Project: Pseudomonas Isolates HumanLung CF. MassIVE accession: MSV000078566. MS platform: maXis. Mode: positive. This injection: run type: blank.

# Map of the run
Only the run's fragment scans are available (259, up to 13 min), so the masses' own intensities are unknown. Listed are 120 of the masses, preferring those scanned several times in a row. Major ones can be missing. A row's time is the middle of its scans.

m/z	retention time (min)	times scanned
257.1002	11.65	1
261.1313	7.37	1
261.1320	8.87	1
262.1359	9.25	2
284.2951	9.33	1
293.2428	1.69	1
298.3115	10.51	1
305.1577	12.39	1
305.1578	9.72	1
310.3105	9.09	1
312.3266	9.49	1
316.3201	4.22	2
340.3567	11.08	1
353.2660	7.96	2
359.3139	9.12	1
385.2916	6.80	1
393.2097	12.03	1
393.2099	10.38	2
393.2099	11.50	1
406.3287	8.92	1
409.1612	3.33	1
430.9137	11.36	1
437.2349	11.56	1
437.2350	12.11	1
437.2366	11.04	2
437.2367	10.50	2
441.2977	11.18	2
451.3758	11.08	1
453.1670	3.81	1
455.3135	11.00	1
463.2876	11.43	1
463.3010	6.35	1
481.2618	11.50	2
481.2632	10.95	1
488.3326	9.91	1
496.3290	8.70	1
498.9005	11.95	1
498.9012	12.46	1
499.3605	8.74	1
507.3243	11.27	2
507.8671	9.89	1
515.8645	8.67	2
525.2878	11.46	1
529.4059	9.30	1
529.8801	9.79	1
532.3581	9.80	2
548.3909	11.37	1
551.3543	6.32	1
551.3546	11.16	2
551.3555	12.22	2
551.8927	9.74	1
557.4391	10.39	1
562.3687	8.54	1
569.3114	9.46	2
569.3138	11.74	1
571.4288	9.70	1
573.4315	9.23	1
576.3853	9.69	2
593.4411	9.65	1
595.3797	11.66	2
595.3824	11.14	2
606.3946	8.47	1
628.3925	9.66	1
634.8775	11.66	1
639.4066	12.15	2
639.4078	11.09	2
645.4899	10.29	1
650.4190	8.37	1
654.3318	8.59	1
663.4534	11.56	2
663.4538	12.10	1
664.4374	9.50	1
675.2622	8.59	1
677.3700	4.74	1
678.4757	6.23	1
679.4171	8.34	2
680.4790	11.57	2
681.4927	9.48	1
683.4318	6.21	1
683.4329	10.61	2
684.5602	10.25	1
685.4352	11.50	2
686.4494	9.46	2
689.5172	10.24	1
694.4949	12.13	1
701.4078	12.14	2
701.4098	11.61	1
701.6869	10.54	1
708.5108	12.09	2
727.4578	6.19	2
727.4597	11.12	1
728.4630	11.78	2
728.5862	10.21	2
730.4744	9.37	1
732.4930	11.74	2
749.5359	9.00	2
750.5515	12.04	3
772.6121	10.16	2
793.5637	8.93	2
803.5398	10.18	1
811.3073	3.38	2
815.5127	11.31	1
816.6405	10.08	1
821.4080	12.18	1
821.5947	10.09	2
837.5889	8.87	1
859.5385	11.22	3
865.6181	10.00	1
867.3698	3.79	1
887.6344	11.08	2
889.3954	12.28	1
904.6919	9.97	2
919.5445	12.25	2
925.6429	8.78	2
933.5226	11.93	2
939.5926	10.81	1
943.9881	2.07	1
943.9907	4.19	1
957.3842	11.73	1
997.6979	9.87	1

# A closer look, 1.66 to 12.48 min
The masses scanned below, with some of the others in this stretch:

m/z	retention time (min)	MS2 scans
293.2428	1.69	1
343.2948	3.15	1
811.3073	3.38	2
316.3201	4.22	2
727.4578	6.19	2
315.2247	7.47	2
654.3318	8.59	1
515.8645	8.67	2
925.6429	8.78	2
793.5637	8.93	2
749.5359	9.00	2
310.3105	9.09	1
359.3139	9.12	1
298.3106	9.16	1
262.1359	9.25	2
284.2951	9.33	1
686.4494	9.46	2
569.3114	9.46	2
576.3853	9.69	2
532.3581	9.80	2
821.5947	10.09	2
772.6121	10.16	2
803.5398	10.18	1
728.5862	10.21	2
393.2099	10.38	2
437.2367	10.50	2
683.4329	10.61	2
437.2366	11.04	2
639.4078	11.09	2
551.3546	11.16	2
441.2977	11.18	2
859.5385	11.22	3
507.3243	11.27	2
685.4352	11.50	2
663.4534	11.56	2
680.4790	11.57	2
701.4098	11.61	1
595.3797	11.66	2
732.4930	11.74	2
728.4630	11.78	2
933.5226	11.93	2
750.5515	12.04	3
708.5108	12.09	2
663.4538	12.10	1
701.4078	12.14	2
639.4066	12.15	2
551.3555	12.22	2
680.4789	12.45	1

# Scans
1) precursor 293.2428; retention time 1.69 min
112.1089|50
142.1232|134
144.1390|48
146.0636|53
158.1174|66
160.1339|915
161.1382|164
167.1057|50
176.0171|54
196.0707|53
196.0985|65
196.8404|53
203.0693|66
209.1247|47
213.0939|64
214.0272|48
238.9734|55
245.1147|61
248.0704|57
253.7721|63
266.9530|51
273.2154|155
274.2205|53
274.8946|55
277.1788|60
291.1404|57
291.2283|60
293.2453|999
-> [M+H]+ of C14H32N2O4; best candidate, uncertain: Edetol, CC(O)CN(CCN(CC(C)O)CC(C)O)CC(C)O. Confidence 0.58.
Assigned peaks: m/z 293.2453 precursor | m/z 160.1339 C8H18NO2+ | m/z 158.1174 C8H16NO2+ | m/z 144.1390 C8H18NO+ | m/z 142.1232 C8H16NO+
Possible structures for C14H32N2O4 [M+H]+ (probability): Edetol, CC(O)CN(CCN(CC(C)O)CC(C)O)CC(C)O: 0.58 | OCCCN(CCCO)CCN(CCCO)CCCO: 0.09 | not listed: 0.33

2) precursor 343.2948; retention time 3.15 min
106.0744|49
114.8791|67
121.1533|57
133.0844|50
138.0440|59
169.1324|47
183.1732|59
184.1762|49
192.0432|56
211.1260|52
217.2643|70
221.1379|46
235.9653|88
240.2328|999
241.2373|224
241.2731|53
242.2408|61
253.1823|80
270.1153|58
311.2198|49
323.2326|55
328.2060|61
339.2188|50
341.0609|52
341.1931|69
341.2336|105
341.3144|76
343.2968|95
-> Tentative composition C19H39N2O3+. Confidence 0.83.
Assigned peaks: m/z 343.2968 precursor | m/z 240.2328 C15H30NO+

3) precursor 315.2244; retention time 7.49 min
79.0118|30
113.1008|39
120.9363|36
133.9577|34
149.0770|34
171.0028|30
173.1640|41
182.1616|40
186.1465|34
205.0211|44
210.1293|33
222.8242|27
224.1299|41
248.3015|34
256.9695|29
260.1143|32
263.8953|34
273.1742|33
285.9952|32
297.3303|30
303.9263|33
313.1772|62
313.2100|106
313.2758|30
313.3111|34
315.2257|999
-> Tentative composition C14H32N2NaO4+. This ion alone may not settle the call.

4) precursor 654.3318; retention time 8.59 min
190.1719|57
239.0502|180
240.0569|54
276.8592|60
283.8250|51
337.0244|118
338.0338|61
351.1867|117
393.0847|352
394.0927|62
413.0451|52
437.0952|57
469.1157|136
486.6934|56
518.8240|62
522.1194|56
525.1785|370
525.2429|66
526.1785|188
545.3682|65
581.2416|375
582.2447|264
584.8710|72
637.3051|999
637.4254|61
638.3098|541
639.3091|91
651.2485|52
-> Tentative composition C33H54NO8P2+. The call may need more than this one scan. Confidence 0.67.
Assigned peaks: m/z 637.3051 C33H51O8P2+ | m/z 581.2416 C29H43O8P2+ | m/z 525.1785 C25H35O8P2+ | m/z 469.1157 C21H27O8P2+ | m/z 393.0847 C15H23O8P2+ | m/z 338.0338 C14H14NO5P2+
Possible structures for C33H50O8P2 [M+NH4]+ (probability): CC(C)(C)c1ccc(OP2(=O)OCC3(CO2)COP(=O)(Oc2ccc(C(C)(C)C)cc2C(C)(C)C)OC3)c(C(C)(C)C)c1: 0.34 | not listed: 0.66

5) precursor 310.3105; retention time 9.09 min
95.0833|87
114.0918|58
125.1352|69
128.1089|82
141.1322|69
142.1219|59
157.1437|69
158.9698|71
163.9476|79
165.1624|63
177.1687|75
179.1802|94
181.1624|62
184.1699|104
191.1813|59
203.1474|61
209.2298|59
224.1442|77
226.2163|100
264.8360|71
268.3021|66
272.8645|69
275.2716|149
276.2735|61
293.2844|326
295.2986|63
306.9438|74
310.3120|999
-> Tentative composition C20H40NO+.

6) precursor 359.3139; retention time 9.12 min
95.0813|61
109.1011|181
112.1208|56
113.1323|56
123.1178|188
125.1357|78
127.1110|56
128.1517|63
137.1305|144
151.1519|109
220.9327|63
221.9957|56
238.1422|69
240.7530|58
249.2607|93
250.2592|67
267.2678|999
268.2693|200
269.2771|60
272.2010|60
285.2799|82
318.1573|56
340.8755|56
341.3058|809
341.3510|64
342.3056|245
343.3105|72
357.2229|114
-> Tentatively the lipid MG 18:0 (C21H42O4, [M+H]+). Confidence 0.64.
Assigned peaks: m/z 341.3058 C21H41O3+ | m/z 285.2799 C18H37O2+ | m/z 267.2678 C18H35O+ | m/z 127.1110 C8H15O+ | m/z 123.1178 C9H15+ | m/z 113.1323 C8H17+ | m/z 109.1011 C8H13+

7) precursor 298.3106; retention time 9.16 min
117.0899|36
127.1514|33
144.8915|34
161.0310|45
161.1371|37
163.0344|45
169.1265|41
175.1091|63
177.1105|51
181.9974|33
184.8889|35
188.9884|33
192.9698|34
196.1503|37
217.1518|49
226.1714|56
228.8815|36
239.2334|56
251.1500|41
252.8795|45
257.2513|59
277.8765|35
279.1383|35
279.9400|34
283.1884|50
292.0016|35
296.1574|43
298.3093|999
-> Tentative composition C19H40NO+.

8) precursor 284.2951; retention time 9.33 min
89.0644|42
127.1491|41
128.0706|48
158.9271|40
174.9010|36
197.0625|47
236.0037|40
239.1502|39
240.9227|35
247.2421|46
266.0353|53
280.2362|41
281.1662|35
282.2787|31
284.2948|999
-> Tentative composition C18H38NO+. A better scan would help confirm this.

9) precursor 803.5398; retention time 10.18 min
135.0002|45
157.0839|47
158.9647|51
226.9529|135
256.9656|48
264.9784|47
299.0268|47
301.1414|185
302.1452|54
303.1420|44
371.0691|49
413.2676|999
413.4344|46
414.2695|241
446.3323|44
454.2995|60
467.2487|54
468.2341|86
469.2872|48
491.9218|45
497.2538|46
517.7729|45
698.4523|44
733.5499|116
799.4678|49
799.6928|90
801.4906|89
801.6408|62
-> Tentative composition C48H76NaO8+. Confidence 0.76.
Assigned peaks: m/z 497.2538 C29H37O7+ | m/z 413.4344 C27H57O2+ | m/z 303.1420 C12H24NaO7+ | m/z 301.1414 C16H22NaO4+ | m/z 157.0839 C6H14NaO3+

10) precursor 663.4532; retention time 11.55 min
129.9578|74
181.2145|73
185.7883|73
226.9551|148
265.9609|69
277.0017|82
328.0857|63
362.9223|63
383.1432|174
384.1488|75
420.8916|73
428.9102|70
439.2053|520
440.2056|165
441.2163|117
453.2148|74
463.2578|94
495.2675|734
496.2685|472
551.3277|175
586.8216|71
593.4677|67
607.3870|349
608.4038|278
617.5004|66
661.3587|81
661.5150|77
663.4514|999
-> Composition C42H64O4P+; not identified further.

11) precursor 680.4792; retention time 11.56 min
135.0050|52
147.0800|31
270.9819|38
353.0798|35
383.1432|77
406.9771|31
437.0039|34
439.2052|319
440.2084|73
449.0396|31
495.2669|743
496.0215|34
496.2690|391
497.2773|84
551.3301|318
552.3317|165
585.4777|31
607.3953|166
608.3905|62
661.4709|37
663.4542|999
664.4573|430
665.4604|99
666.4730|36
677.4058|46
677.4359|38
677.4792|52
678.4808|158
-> [M+NH4]+ of C42H63O4P; probably Tris(2,4-di-tert-butylphenyl)phosphate, CC(C)(C)c1ccc(OP(=O)(Oc2ccc(C(C)(C)C)cc2C(C)(C)C)Oc2ccc(C(C)(C)C)cc2C(C)(C)C)c(C(C)(C)C)c1 or a near isomer. Confidence 0.81. Likely class: Organic phosphoric acids and derivatives.
Assigned peaks: m/z 663.4542 C42H64O4P+ | m/z 551.3301 C34H48O4P+ | m/z 495.2669 C30H40O4P+ | m/z 439.2052 C26H32O4P+
Possible structures for C42H63O4P [M+NH4]+ (probability): Tris(2,4-di-tert-butylphenyl)phosphate, CC(C)(C)c1ccc(OP(=O)(Oc2ccc(C(C)(C)C)cc2C(C)(C)C)Oc2ccc(C(C)(C)C)cc2C(C)(C)C)c(C(C)(C)C)c1: 0.41 | not listed: 0.59

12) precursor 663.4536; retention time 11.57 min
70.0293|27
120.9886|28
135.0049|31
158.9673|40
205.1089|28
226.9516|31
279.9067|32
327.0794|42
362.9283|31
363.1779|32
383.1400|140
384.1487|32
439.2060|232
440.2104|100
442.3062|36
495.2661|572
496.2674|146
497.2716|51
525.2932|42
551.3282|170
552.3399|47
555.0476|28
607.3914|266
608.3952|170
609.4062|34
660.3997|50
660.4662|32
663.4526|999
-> Elutes with scan 11, and together they fit one molecule, C42H63O4P, as [M+NH4]+ there and [M+H]+ here. [M+H]+ of C42H63O4P; probably Tris(2,4-di-tert-butylphenyl)phosphate, CC(C)(C)c1ccc(OP(=O)(Oc2ccc(C(C)(C)C)cc2C(C)(C)C)Oc2ccc(C(C)(C)C)cc2C(C)(C)C)c(C(C)(C)C)c1 or a near isomer. Confidence 0.87.
Assigned peaks: m/z 663.4526 precursor | m/z 609.4062 C38H58O4P+ | m/z 607.3914 C38H56O4P+ | m/z 551.3282 C34H48O4P+ | m/z 495.2661 C30H40O4P+ | m/z 383.1400 C22H24O4P+
Possible structures for C42H63O4P [M+H]+ (probability): Tris(2,4-di-tert-butylphenyl)phosphate, CC(C)(C)c1ccc(OP(=O)(Oc2ccc(C(C)(C)C)cc2C(C)(C)C)Oc2ccc(C(C)(C)C)cc2C(C)(C)C)c(C(C)(C)C)c1: 0.43 | not listed: 0.57

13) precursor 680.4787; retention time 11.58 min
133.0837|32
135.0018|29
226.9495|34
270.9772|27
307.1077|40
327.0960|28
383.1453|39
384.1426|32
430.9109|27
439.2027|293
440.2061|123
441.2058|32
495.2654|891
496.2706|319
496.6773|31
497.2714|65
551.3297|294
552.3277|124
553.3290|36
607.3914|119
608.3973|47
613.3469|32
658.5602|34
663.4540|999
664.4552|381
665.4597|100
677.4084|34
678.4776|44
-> [M+NH4]+ of C42H63O4P; probably Tris(2,4-di-tert-butylphenyl)phosphate, CC(C)(C)c1ccc(OP(=O)(Oc2ccc(C(C)(C)C)cc2C(C)(C)C)Oc2ccc(C(C)(C)C)cc2C(C)(C)C)c(C(C)(C)C)c1 or a near isomer. Confidence 0.83.
Assigned peaks: m/z 663.4540 C42H64O4P+ | m/z 607.3914 C38H56O4P+ | m/z 551.3297 C34H48O4P+ | m/z 495.2654 C30H40O4P+ | m/z 439.2027 C26H32O4P+
Possible structures for C42H63O4P [M+NH4]+ (probability): Tris(2,4-di-tert-butylphenyl)phosphate, CC(C)(C)c1ccc(OP(=O)(Oc2ccc(C(C)(C)C)cc2C(C)(C)C)Oc2ccc(C(C)(C)C)cc2C(C)(C)C)c(C(C)(C)C)c1: 0.39 | not listed: 0.61

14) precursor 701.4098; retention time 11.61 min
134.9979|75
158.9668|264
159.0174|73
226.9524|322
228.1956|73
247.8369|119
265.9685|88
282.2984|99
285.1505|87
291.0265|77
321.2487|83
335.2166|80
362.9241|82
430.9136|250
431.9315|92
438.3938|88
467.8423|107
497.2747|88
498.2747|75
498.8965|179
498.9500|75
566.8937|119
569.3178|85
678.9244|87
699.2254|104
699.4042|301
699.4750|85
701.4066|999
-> Elutes with scan 11, and together they fit one molecule, C42H63O4P, as [M+NH4]+ there and [M+K]+ here. So this ion is probably C42H63KO4P+.

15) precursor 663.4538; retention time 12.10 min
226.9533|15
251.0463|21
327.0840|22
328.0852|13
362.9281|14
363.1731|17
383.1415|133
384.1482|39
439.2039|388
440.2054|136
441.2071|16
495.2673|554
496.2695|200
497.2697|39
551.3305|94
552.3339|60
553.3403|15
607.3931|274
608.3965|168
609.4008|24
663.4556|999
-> Likely Tris(2,4-di-tert-butylphenyl)phosphate, CC(C)(C)c1ccc(OP(=O)(Oc2ccc(C(C)(C)C)cc2C(C)(C)C)Oc2ccc(C(C)(C)C)cc2C(C)(C)C)c(C(C)(C)C)c1 (C42H63O4P, [M+H]+). Confidence 0.83.
Assigned peaks: m/z 663.4556 precursor | m/z 608.3965 C38H57O4P+• | m/z 607.3931 C38H56O4P+ | m/z 552.3339 C34H49O4P+• | m/z 551.3305 C34H48O4P+ | m/z 495.2673 C30H40O4P+ | m/z 439.2039 C26H32O4P+ | m/z 383.1415 C22H24O4P+
Possible structures for C42H63O4P [M+H]+ (probability): Tris(2,4-di-tert-butylphenyl)phosphate, CC(C)(C)c1ccc(OP(=O)(Oc2ccc(C(C)(C)C)cc2C(C)(C)C)Oc2ccc(C(C)(C)C)cc2C(C)(C)C)c(C(C)(C)C)c1: 0.83 | not listed: 0.17

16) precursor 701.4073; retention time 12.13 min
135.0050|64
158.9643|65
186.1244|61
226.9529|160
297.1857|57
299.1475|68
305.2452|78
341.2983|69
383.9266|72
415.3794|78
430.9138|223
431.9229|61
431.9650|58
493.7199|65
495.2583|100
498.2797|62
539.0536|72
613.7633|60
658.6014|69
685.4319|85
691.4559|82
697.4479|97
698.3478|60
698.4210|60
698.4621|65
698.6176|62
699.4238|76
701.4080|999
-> Appears at about the same time as scan 15, and together they fit one molecule, C42H63O4P, as [M+H]+ there and [M+K]+ here. So this ion is probably C42H63KO4P+.

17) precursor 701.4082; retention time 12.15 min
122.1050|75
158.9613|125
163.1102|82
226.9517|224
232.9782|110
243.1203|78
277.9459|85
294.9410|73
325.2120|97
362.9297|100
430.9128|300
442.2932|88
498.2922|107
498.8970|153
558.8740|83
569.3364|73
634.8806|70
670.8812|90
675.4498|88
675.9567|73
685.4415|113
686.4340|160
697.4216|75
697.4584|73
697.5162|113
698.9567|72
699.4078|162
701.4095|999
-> Appears at about the same time as scan 15, and together they fit one molecule, C42H63O4P, as [M+H]+ there and [M+K]+ here. The ion is then C42H63KO4P+.

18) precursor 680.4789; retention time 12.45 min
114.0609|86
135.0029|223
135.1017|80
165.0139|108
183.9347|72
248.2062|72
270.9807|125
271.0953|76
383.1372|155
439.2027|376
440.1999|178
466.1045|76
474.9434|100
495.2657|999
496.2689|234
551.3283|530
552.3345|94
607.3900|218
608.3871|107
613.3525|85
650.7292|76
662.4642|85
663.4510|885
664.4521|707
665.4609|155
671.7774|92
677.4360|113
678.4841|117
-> Tentative composition C42H67NO4P+. Confidence 0.83.
Assigned peaks: m/z 664.4521 C41H63NO4P+ | m/z 663.4510 C42H64O4P+ | m/z 608.3871 C37H55NO4P+ | m/z 607.3900 C38H56O4P+ | m/z 551.3283 C34H48O4P+ | m/z 495.2657 C30H40O4P+ | m/z 440.1999 C25H31NO4P+ | m/z 439.2027 C26H32O4P+

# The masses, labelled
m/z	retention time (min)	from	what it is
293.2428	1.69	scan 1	tentatively Edetol, C14H32N2O4 [M+H]+, usually a lab contaminant
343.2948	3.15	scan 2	tentatively C19H39N2O3+
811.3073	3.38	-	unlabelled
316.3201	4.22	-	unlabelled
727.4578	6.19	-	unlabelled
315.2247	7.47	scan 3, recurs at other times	tentatively C14H32N2NaO4+ (perhaps background, or a peak's tail)
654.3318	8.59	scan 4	tentatively C33H54NO8P2+
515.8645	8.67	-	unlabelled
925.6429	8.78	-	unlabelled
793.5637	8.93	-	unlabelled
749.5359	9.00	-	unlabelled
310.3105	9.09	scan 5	tentatively C20H40NO+
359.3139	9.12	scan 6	tentatively MG 18:0, C21H42O4 [M+H]+
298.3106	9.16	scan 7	tentatively C19H40NO+
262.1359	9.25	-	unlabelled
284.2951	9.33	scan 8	tentatively C18H38NO+
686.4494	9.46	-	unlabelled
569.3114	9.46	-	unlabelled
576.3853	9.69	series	likely a PEG-type polymer or detergent, one of a series with steps of C2H4O
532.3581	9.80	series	likely a PEG-type polymer or detergent, one of a series with steps of C2H4O
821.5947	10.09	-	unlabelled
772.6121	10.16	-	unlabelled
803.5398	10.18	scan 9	tentatively C48H76NaO8+
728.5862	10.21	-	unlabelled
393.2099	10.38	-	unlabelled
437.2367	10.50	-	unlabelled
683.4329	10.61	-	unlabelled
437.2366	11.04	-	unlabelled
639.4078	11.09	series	likely a PEG-type polymer or detergent, one of a series with steps of C2H4O
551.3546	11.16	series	likely a PEG-type polymer or detergent, one of a series with steps of C2H4O
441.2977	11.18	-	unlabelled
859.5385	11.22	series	likely a PEG-type polymer or detergent, one of a series with steps of C2H4O
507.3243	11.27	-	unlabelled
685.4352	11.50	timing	probably [M+Na]+ of the molecule that gives 663.4534 (likely Tris(2,4-di-tert-butylphenyl)phosphate or an isomer), usually a lab contaminant
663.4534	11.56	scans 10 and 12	likely Tris(2,4-di-tert-butylphenyl)phosphate or an isomer, C42H63O4P [M+H]+, usually a lab contaminant
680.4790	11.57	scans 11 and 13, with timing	probably [M+NH4]+ of the molecule that gives 663.4534 (likely Tris(2,4-di-tert-butylphenyl)phosphate or an isomer), usually a lab contaminant
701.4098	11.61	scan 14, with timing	probably [M+K]+ of the molecule that gives 663.4534 (likely Tris(2,4-di-tert-butylphenyl)phosphate or an isomer), usually a lab contaminant
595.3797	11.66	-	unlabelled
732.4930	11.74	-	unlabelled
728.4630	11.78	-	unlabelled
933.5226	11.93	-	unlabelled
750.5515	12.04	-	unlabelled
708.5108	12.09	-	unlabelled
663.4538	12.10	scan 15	likely Tris(2,4-di-tert-butylphenyl)phosphate, C42H63O4P [M+H]+, usually a lab contaminant
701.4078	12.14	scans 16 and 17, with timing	probably [M+K]+ of the molecule that gives 663.4538 (likely Tris(2,4-di-tert-butylphenyl)phosphate), usually a lab contaminant
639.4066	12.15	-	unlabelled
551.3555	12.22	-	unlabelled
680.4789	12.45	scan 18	tentatively C42H67NO4P+

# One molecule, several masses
- At 11.56 min, 4 masses probably come from one molecule, likely Tris(2,4-di-tert-butylphenyl)phosphate or an isomer (C42H63O4P), usually a lab contaminant: 663.4534 [M+H]+, 685.4352 [M+Na]+, 680.4790 [M+NH4]+ and 701.4098 [M+K]+.
- At 12.10 min, 2 masses probably come from one molecule, likely Tris(2,4-di-tert-butylphenyl)phosphate (C42H63O4P), usually a lab contaminant: 663.4538 [M+H]+ and 701.4078 [M+K]+.